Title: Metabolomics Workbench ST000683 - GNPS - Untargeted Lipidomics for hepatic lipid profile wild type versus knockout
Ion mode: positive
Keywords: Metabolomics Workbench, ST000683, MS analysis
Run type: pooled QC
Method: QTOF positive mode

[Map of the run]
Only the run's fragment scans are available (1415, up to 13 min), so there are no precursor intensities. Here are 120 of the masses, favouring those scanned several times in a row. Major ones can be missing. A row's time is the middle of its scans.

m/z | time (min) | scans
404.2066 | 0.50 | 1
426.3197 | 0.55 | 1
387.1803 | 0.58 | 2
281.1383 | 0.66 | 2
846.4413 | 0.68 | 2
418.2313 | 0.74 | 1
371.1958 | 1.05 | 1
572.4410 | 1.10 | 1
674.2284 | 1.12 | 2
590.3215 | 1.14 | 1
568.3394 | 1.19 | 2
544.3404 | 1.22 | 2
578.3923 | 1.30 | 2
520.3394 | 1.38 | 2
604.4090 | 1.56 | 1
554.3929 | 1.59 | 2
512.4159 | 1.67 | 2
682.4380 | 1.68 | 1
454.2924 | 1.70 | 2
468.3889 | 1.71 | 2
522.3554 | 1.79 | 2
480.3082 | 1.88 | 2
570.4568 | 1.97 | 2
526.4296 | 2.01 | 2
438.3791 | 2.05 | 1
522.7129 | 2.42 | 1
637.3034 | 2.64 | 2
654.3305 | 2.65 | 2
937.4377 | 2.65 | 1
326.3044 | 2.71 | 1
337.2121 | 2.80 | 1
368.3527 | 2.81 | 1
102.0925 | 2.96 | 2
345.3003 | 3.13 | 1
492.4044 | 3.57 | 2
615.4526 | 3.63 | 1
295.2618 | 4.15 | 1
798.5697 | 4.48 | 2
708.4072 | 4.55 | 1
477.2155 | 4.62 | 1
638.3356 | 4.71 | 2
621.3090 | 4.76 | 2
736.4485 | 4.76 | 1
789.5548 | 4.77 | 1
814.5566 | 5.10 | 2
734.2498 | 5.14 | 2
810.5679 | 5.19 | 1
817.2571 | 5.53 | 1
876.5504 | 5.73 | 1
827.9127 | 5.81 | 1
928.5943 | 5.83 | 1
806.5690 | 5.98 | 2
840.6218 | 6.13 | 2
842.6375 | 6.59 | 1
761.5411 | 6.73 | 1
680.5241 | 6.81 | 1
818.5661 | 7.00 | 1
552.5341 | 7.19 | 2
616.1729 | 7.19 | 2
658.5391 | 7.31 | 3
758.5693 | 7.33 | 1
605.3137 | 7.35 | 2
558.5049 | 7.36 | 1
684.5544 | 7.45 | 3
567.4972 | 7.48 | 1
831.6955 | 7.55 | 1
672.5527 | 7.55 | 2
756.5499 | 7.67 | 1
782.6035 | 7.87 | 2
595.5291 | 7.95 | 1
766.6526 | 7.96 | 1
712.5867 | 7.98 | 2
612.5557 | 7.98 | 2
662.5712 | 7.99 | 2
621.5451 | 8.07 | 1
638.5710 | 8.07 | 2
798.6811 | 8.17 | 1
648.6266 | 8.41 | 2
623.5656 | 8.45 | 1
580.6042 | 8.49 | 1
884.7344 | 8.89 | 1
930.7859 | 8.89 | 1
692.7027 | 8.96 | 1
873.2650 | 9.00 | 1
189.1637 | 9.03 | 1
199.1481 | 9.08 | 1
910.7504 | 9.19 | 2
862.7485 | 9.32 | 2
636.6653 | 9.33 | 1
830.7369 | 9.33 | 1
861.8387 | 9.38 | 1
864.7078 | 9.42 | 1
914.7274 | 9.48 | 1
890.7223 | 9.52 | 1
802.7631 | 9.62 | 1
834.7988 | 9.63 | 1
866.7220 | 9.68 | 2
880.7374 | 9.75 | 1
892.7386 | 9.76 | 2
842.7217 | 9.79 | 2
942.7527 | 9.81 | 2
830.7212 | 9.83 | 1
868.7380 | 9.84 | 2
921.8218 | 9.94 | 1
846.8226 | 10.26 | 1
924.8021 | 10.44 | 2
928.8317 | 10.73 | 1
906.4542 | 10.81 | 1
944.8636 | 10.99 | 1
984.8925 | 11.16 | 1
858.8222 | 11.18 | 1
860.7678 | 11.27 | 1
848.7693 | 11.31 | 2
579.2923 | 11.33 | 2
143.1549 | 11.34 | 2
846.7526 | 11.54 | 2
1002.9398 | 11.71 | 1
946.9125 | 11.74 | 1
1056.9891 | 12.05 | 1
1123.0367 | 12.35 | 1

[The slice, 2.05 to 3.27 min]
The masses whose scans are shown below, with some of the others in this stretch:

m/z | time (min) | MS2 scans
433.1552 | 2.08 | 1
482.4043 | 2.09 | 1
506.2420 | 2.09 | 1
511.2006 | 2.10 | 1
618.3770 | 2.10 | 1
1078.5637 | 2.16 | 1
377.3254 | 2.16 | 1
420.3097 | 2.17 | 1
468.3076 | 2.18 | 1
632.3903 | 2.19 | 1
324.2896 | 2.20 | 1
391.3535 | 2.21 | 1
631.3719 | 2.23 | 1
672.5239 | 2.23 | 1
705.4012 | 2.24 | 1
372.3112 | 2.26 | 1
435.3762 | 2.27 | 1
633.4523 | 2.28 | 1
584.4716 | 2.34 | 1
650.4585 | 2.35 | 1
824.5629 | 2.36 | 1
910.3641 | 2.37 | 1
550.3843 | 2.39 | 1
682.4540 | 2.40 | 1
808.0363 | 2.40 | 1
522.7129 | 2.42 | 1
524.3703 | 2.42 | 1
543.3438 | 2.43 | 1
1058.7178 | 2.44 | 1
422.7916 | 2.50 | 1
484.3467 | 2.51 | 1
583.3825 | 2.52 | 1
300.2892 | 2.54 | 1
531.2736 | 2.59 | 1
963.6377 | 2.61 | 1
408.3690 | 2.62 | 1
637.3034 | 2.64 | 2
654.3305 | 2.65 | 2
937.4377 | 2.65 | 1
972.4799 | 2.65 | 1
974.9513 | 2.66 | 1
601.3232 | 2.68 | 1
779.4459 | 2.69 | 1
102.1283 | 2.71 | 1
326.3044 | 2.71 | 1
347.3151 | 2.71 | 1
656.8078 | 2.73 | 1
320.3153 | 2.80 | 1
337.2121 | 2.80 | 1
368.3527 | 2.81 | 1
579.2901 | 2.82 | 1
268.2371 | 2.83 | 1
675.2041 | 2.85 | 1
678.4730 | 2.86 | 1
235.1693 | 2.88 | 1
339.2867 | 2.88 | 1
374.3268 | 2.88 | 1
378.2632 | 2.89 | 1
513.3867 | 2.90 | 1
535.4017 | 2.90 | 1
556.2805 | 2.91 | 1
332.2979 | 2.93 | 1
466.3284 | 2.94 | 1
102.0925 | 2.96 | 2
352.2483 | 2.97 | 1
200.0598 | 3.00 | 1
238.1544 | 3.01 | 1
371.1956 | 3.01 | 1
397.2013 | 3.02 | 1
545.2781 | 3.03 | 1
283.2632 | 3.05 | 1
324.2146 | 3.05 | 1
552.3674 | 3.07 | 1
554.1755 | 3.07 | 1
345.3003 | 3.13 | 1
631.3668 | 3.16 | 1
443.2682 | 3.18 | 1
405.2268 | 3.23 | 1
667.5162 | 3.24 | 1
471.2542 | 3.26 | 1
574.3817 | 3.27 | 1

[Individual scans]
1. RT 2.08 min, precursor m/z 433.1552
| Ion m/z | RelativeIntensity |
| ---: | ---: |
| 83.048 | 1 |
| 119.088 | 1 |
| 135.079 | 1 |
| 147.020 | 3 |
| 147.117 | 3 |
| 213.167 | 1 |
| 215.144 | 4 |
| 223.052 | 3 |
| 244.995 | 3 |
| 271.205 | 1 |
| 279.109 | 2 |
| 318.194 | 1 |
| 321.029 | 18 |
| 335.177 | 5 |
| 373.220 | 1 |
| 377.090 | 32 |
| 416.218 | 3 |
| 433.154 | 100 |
Precursor loses H3PO4 to 335.177. Low-mass fragments fit 147.117 C11H15+.

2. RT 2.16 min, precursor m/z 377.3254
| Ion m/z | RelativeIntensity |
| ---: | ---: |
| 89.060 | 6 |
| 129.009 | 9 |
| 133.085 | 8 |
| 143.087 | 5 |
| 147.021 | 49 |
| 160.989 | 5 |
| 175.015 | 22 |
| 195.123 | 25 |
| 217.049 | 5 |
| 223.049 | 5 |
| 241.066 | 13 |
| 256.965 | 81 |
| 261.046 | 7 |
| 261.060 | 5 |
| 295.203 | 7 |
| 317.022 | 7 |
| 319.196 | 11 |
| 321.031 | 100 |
Tentative composition C21H45O5+.

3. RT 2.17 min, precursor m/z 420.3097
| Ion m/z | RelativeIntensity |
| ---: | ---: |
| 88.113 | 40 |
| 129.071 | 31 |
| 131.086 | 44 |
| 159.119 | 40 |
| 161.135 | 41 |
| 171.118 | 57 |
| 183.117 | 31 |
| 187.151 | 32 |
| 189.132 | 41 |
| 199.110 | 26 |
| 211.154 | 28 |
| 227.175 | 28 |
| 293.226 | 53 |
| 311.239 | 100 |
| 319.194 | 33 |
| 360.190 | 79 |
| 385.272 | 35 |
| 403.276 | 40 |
Precursor loses H2O + NH3 to 385.272. Low-mass fragments fit 171.118 C13H15+, 131.086 C10H11+, 88.113 C5H14N+.

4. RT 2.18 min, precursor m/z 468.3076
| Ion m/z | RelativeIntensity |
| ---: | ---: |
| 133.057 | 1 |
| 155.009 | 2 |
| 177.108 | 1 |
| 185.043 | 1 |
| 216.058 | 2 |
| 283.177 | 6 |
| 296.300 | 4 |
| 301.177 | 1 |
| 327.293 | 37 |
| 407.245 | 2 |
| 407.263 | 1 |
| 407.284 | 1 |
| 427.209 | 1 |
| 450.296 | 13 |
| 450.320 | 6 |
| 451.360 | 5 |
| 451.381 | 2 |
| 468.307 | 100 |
Ion formula C22H47NO7P+; adduct and structure open. A better scan would help confirm this.

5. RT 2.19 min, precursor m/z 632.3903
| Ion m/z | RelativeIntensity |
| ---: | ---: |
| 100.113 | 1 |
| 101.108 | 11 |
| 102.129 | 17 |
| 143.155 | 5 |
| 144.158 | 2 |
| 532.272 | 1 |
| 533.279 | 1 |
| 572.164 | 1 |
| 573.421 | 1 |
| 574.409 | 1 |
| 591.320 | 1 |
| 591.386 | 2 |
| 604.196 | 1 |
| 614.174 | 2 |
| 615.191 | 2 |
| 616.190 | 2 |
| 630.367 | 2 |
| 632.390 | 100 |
Low-mass fragments fit 143.155 C8H19N2+, 102.129 C6H16N+, 101.108 C5H13N2+.

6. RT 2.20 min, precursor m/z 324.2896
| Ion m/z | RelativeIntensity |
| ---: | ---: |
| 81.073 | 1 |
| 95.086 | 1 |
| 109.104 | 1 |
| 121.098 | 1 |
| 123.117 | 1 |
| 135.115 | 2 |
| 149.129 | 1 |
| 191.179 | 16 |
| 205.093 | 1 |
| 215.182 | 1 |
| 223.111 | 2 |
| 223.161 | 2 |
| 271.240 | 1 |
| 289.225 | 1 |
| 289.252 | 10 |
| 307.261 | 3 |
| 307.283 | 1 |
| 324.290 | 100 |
Ion formula C20H38NO2+; adduct and structure open. A better scan would help confirm this.
Peak assignments:
- 324.290 = C20H38NO2+ (precursor)
- 289.252 = C20H33O+ (loss of H2O + NH3)
- 191.179 = C14H23+
- 123.117 = C9H15+
- 95.086 = C7H11+

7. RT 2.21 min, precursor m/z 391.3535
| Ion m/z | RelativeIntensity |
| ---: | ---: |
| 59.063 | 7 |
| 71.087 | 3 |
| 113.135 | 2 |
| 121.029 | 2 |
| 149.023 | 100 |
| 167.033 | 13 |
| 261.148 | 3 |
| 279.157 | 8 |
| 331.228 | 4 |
Tentative composition C21H47N2O4+. This ion alone may not settle the call.

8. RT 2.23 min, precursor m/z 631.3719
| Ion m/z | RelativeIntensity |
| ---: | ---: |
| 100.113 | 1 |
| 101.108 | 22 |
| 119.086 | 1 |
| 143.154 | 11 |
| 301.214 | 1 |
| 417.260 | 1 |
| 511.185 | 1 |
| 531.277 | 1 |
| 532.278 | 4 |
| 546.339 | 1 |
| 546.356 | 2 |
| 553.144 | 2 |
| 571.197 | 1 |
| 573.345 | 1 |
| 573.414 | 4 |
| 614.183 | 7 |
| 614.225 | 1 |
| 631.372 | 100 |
Low-mass fragments fit 143.154 C8H19N2+, 101.108 C5H13N2+.

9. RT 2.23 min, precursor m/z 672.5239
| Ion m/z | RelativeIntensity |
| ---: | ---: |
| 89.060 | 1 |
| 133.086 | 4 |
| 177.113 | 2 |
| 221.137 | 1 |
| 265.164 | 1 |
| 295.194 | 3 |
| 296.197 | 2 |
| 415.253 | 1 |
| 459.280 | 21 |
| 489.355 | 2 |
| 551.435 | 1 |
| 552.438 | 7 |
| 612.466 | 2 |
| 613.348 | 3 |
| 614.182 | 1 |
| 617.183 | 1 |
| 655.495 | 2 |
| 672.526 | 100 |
Ion C34H74NO11+, likely [M+NH4]+ of C34H70O11; structure open.
Candidates for C34H70O11 [M+NH4]+, with the chance of each:
- 35% CCCCCCCCCCCCCCOCCOCCOCCOCCOCCOCCOCCOCCOCCOCCO
- 5% CCCCCCCCCCCCC(C)OCCOCCOCCOCCOCCOCCOCCOCCOCCOCCO (in silico)
- 60% something else
Peak assignments:
- 672.526 = C34H74NO11+ (precursor)
- 612.466 = C31H66NO10+ (loss of C3H8O)
- 552.438 = C33H60O6+•
- 459.280 = C20H43O11+
- 415.253 = C18H39O10+
- 296.197 = C17H28O4+•
- 295.194 = C20H25NO+•
- 221.137 = C10H21O5+
- 177.113 = C8H17O4+
- 133.086 = C6H13O3+
- 89.060 = C4H9O2+

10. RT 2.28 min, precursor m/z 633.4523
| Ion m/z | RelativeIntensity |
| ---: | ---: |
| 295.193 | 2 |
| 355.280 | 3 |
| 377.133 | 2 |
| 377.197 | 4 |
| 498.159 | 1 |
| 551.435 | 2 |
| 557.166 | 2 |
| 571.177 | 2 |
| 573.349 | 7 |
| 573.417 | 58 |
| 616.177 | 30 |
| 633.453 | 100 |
Tentative composition C32H66NaO10+. This ion alone may not settle the call.

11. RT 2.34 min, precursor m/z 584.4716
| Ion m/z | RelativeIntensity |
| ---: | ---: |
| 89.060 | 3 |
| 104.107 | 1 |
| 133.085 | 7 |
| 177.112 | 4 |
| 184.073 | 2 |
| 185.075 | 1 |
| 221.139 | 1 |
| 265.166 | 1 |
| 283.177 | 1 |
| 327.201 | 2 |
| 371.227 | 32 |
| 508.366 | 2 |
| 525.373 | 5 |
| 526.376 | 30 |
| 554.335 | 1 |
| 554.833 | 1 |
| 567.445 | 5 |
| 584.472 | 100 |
[M+NH4]+ of C30H62O9; a weak lead is CCCCCCCCCCCCCCOCCOCCOCCOCCOCCOCCOCCOCCO or something close to it. Likely class: Organooxygen compounds.
Candidates for C30H62O9 [M+NH4]+, with the chance of each:
- 39% CCCCCCCCCCCCCCOCCOCCOCCOCCOCCOCCOCCOCCO
- 5% CCCCCCCCCCCCC(C)OCCOCCOCCOCCOCCOCCOCCOCCO (in silico)
- 56% something else
Peak assignments:
- 584.472 = C30H66NO9+ (precursor)
- 567.445 = C30H63O9+ (loss of NH3)
- 371.227 = C16H35O9+
- 327.201 = C14H31O8+
- 177.112 = C8H17O4+
- 133.085 = C6H13O3+
- 89.060 = C4H9O2+

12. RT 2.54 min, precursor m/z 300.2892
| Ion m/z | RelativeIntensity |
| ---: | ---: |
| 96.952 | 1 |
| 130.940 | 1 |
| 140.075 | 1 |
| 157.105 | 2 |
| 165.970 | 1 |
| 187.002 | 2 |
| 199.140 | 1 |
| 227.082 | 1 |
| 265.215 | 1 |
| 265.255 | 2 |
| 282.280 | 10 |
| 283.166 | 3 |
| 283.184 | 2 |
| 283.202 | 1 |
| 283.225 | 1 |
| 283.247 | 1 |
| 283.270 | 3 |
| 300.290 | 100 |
Ion C18H38NO2+, likely [M+H]+ of C18H37NO2; structure open.

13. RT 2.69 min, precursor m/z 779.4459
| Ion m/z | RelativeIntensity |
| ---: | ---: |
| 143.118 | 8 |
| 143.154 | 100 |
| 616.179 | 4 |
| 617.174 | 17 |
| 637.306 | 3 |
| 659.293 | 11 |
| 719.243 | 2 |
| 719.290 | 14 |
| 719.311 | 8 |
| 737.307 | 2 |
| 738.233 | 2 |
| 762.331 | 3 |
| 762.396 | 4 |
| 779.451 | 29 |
Low-mass fragments fit 143.154 C8H19N2+, 143.118 C7H15N2O+.

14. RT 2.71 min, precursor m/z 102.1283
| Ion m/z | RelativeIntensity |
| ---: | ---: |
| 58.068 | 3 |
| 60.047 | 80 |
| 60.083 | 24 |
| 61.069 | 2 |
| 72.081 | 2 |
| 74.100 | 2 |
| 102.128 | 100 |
Tentative composition C6H16N+.

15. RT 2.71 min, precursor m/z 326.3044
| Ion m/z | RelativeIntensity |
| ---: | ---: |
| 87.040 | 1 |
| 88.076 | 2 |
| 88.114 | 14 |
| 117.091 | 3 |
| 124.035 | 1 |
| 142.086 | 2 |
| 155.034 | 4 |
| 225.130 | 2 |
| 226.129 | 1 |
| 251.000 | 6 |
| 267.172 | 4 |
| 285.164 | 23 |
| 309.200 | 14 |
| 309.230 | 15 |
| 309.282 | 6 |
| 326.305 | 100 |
Tentative composition C20H40NO2+.

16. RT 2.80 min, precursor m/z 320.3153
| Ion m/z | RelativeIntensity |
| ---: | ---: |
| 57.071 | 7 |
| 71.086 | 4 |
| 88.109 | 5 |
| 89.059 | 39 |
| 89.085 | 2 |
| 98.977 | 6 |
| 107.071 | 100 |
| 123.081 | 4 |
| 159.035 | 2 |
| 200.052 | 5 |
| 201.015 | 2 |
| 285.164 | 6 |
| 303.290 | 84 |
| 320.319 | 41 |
[M+NH4]+ of C18H38O3; a weak lead is 2-(2-tetradecoxyethoxy)ethanol, CCCCCCCCCCCCCCOCCOCCO or something close to it.
Peak assignments:
- 320.319 = C18H42NO3+ (precursor)
- 303.290 = C18H39O3+ (loss of NH3)
- 107.071 = C4H11O3+
- 57.071 = C4H9+

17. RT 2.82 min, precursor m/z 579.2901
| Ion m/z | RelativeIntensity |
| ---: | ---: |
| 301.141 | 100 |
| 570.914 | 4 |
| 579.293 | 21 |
Tentative composition C32H44NaO8+.
Peak assignments:
- 579.293 = C32H44NaO8+ (precursor)
- 301.141 = C16H22NaO4+

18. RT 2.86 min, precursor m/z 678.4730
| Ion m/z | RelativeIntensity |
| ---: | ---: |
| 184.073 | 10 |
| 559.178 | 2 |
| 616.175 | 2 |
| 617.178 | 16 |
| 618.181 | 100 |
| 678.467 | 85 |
Tentative composition C35H69NO9P+. Some main peaks are unassigned, so the spectrum may be mixed.

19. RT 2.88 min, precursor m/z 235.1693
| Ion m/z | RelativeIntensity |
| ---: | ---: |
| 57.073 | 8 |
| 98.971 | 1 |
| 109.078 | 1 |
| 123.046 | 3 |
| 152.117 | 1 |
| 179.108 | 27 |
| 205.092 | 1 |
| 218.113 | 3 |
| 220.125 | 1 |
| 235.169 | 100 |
Tentatively 3,5-Ditert-butyl-4-hydroxybenzaldehyde, CC(C)(C)c1cc(C=O)cc(C(C)(C)C)c1O (C15H22O2, [M+H]+). This spectrum alone may not be enough to confirm it.
Candidates for C15H22O2 [M+H]+, with the chance of each:
- 57% 3,5-Ditert-butyl-4-hydroxybenzaldehyde, CC(C)(C)c1cc(C=O)cc(C(C)(C)C)c1O
- 4% 3,5-Di-tert-butylsalicylaldehyde, CC(C)(C)c1cc(C=O)c(O)c(C(C)(C)C)c1
- 39% something else
Peak assignments:
- 235.169 = C15H23O2+ (precursor)
- 179.108 = C11H15O2+ (loss of C4H8)

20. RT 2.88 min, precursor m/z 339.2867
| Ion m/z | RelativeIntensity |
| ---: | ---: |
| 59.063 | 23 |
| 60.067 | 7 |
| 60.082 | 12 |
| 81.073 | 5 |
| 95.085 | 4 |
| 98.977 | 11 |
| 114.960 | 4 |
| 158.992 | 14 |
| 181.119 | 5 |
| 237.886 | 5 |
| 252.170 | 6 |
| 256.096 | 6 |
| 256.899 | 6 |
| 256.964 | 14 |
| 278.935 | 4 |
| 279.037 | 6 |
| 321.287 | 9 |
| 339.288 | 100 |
Low-mass fragments fit 95.085 C7H11+, 60.082 C3H10N+.

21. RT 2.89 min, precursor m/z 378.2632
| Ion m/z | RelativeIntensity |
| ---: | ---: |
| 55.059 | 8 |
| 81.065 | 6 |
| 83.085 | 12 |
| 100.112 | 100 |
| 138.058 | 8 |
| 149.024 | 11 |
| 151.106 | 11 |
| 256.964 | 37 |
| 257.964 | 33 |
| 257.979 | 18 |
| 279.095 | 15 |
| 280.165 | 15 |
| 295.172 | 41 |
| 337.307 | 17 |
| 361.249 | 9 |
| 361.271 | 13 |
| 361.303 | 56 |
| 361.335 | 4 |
Tentative composition C22H36NO4+.

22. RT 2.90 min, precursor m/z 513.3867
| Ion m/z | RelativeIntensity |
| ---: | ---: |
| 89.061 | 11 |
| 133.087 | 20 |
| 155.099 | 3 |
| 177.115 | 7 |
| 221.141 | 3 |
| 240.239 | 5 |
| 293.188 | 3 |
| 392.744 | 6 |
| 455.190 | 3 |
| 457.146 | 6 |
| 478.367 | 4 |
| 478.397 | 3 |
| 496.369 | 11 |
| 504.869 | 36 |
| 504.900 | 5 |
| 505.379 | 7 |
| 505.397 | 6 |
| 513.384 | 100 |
Low-mass fragments fit 133.087 C6H13O3+, 89.061 C4H9O2+. Possible markers: 133.087 (polyethylene glycol unit), 89.061 (polyethylene glycol unit).

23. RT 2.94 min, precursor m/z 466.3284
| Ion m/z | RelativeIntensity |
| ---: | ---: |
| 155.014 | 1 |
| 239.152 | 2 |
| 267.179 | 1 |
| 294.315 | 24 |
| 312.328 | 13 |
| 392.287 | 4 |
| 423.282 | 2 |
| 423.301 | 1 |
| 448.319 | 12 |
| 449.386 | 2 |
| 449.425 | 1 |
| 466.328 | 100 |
Tentative composition C23H49NO6P+. This spectrum alone may not be enough to confirm it.
Peak assignments:
- 466.328 = C23H49NO6P+ (precursor)
- 448.319 = C23H47NO5P+ (loss of H2O)
- 294.315 = C20H40N+

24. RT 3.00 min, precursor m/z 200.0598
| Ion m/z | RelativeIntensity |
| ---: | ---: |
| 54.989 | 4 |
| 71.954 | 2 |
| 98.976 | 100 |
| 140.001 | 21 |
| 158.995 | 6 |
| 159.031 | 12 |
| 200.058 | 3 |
Likely calcium adduct ion: CaC7H14NO3+.

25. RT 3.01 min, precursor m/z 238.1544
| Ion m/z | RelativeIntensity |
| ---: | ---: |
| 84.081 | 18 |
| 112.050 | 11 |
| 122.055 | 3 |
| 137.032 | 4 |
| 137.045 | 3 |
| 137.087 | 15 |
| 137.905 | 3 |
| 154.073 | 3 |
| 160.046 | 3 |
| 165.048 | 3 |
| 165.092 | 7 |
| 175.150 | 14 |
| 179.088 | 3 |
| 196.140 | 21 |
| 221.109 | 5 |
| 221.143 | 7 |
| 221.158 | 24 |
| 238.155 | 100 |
Low-mass fragments fit 112.050 C4H6N3O+, 84.081 C5H10N+. Possible markers: 84.081 (lysine or pipecolate immonium).

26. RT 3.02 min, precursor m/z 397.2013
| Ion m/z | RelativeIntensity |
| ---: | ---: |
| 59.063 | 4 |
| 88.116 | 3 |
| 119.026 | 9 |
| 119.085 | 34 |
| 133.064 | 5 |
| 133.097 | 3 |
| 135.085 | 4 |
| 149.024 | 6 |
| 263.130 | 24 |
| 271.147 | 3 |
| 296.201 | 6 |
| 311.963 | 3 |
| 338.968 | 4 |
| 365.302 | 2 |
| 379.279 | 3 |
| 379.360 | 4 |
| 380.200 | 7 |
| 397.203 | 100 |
Tentative composition C24H29O5+.

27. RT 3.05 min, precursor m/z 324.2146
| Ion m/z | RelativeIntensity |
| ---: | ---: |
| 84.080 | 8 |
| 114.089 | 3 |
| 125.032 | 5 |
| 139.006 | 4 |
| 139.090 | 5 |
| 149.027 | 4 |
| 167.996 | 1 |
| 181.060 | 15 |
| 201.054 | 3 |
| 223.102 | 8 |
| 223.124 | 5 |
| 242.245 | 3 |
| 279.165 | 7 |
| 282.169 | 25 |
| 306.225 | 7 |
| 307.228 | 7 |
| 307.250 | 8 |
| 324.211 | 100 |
Precursor loses C3H6 to 282.169. Low-mass fragments fit 84.080 C5H10N+. Possible markers: 84.080 (lysine or pipecolate immonium).

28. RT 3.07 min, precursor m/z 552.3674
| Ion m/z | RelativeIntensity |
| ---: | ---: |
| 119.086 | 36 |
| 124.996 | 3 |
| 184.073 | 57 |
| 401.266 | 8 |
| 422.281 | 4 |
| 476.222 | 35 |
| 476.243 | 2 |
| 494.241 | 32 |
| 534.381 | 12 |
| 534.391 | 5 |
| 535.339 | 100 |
Tentative formulas, best first: C27H55NO8P+ 0.44. Low-mass fragments fit 119.086 C9H11+.

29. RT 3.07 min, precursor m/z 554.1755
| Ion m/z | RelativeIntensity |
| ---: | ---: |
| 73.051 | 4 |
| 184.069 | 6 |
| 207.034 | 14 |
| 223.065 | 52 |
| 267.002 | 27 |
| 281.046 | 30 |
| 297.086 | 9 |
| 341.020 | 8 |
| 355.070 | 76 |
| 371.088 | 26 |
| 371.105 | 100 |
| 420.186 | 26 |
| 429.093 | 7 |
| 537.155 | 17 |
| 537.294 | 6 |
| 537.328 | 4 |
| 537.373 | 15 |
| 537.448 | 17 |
Likely siloxane background ion.

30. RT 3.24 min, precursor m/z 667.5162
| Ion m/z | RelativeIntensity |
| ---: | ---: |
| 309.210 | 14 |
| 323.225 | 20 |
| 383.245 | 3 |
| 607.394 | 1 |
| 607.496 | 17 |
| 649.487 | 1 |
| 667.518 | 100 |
Tentative formulas, best first: C36H75O8S+ 0.22. Precursor loses C2H4O2 to 607.496.

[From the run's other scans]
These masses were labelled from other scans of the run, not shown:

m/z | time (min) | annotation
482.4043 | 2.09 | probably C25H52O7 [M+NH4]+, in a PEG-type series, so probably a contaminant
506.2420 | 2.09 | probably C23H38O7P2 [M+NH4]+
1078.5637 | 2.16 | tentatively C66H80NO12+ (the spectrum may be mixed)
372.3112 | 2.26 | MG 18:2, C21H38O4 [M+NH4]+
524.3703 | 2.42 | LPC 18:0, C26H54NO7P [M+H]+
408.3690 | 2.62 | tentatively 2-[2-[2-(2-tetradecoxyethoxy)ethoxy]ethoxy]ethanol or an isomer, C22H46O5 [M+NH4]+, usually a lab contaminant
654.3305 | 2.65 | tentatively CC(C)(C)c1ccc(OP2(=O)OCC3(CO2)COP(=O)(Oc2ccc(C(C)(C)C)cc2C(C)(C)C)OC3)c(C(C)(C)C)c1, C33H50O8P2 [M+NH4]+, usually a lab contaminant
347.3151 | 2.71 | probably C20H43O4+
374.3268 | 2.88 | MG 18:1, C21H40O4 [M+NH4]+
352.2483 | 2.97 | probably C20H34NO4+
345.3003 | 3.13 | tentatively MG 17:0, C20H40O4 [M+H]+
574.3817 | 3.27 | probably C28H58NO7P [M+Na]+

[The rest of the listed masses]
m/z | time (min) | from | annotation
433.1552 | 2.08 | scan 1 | unknown
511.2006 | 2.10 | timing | probably [M+Na]+ of the molecule that gives 506.2420 (C23H38O7P2)
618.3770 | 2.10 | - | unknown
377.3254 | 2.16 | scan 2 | tentatively C21H45O5+
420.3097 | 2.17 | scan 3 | unknown
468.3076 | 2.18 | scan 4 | probably C22H47NO7P+
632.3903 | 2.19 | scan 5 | unknown
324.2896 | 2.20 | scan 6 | probably C20H38NO2+
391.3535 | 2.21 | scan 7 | tentatively C21H47N2O4+
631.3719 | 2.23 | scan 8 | unknown
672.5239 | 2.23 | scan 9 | probably C34H70O11 [M+NH4]+
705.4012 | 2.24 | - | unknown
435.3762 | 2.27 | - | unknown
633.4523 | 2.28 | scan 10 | tentatively C32H66NaO10+
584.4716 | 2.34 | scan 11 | tentatively CCCCCCCCCCCCCCOCCOCCOCCOCCOCCOCCOCCOCCO or an isomer, C30H62O9 [M+NH4]+, usually a lab contaminant
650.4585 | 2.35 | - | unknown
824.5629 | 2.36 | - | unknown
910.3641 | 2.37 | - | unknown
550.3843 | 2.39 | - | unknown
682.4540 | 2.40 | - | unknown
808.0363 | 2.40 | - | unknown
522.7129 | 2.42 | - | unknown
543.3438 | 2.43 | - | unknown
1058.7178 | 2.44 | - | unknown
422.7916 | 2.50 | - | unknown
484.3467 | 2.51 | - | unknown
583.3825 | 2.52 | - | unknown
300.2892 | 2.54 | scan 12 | probably C18H37NO2 [M+H]+
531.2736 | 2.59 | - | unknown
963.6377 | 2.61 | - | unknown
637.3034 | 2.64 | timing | probably [M+H]+ of the molecule that gives 654.3305 (C33H50O8P2), usually a lab contaminant
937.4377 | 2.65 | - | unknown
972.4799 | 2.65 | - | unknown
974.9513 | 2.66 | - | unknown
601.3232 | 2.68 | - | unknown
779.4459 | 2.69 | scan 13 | unknown
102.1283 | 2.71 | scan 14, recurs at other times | tentatively C6H16N+ (perhaps background, or a peak's tail)
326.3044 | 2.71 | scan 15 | tentatively C20H40NO2+
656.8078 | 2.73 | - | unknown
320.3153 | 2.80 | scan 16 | tentatively 2-(2-tetradecoxyethoxy)ethanol or an isomer, C18H38O3 [M+NH4]+, usually a lab contaminant
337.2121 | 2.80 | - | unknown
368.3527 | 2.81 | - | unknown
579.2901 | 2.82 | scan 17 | tentatively C32H44NaO8+
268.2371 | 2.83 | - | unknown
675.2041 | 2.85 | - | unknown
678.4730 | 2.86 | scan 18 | tentatively C35H69NO9P+ (the spectrum may be mixed)
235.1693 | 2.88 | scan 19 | tentatively 3,5-Ditert-butyl-4-hydroxybenzaldehyde, C15H22O2 [M+H]+, usually a lab contaminant
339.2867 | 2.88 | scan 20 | unknown
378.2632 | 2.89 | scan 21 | tentatively C22H36NO4+
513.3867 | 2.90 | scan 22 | unknown
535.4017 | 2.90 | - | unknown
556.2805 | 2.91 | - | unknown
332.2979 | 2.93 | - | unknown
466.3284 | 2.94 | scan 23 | tentatively C23H49NO6P+
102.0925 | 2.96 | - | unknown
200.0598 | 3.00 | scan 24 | probably a calcium adduct ion
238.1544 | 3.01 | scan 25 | unknown
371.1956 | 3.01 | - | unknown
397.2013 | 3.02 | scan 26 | tentatively C24H29O5+
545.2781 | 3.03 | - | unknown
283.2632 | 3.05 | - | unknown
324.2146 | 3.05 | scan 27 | unknown
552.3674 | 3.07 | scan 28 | unknown
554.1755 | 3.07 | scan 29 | probably a siloxane background ion
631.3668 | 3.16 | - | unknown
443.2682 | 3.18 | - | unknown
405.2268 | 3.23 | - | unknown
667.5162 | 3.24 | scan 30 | unknown
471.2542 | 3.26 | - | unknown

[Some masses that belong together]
- At 2.09 min, 2 masses probably come from one molecule, C23H38O7P2: 506.2420 [M+NH4]+ and 511.2006 [M+Na]+.
- At 2.65 min, 2 masses probably come from one molecule, tentatively CC(C)(C)c1ccc(OP2(=O)OCC3(CO2)COP(=O)(Oc2ccc(C(C)(C)C)cc2C(C)(C)C)OC3)c(C(C)(C)C)c1 (C33H50O8P2), usually a lab contaminant: 654.3305 [M+NH4]+ and 637.3034 [M+H]+.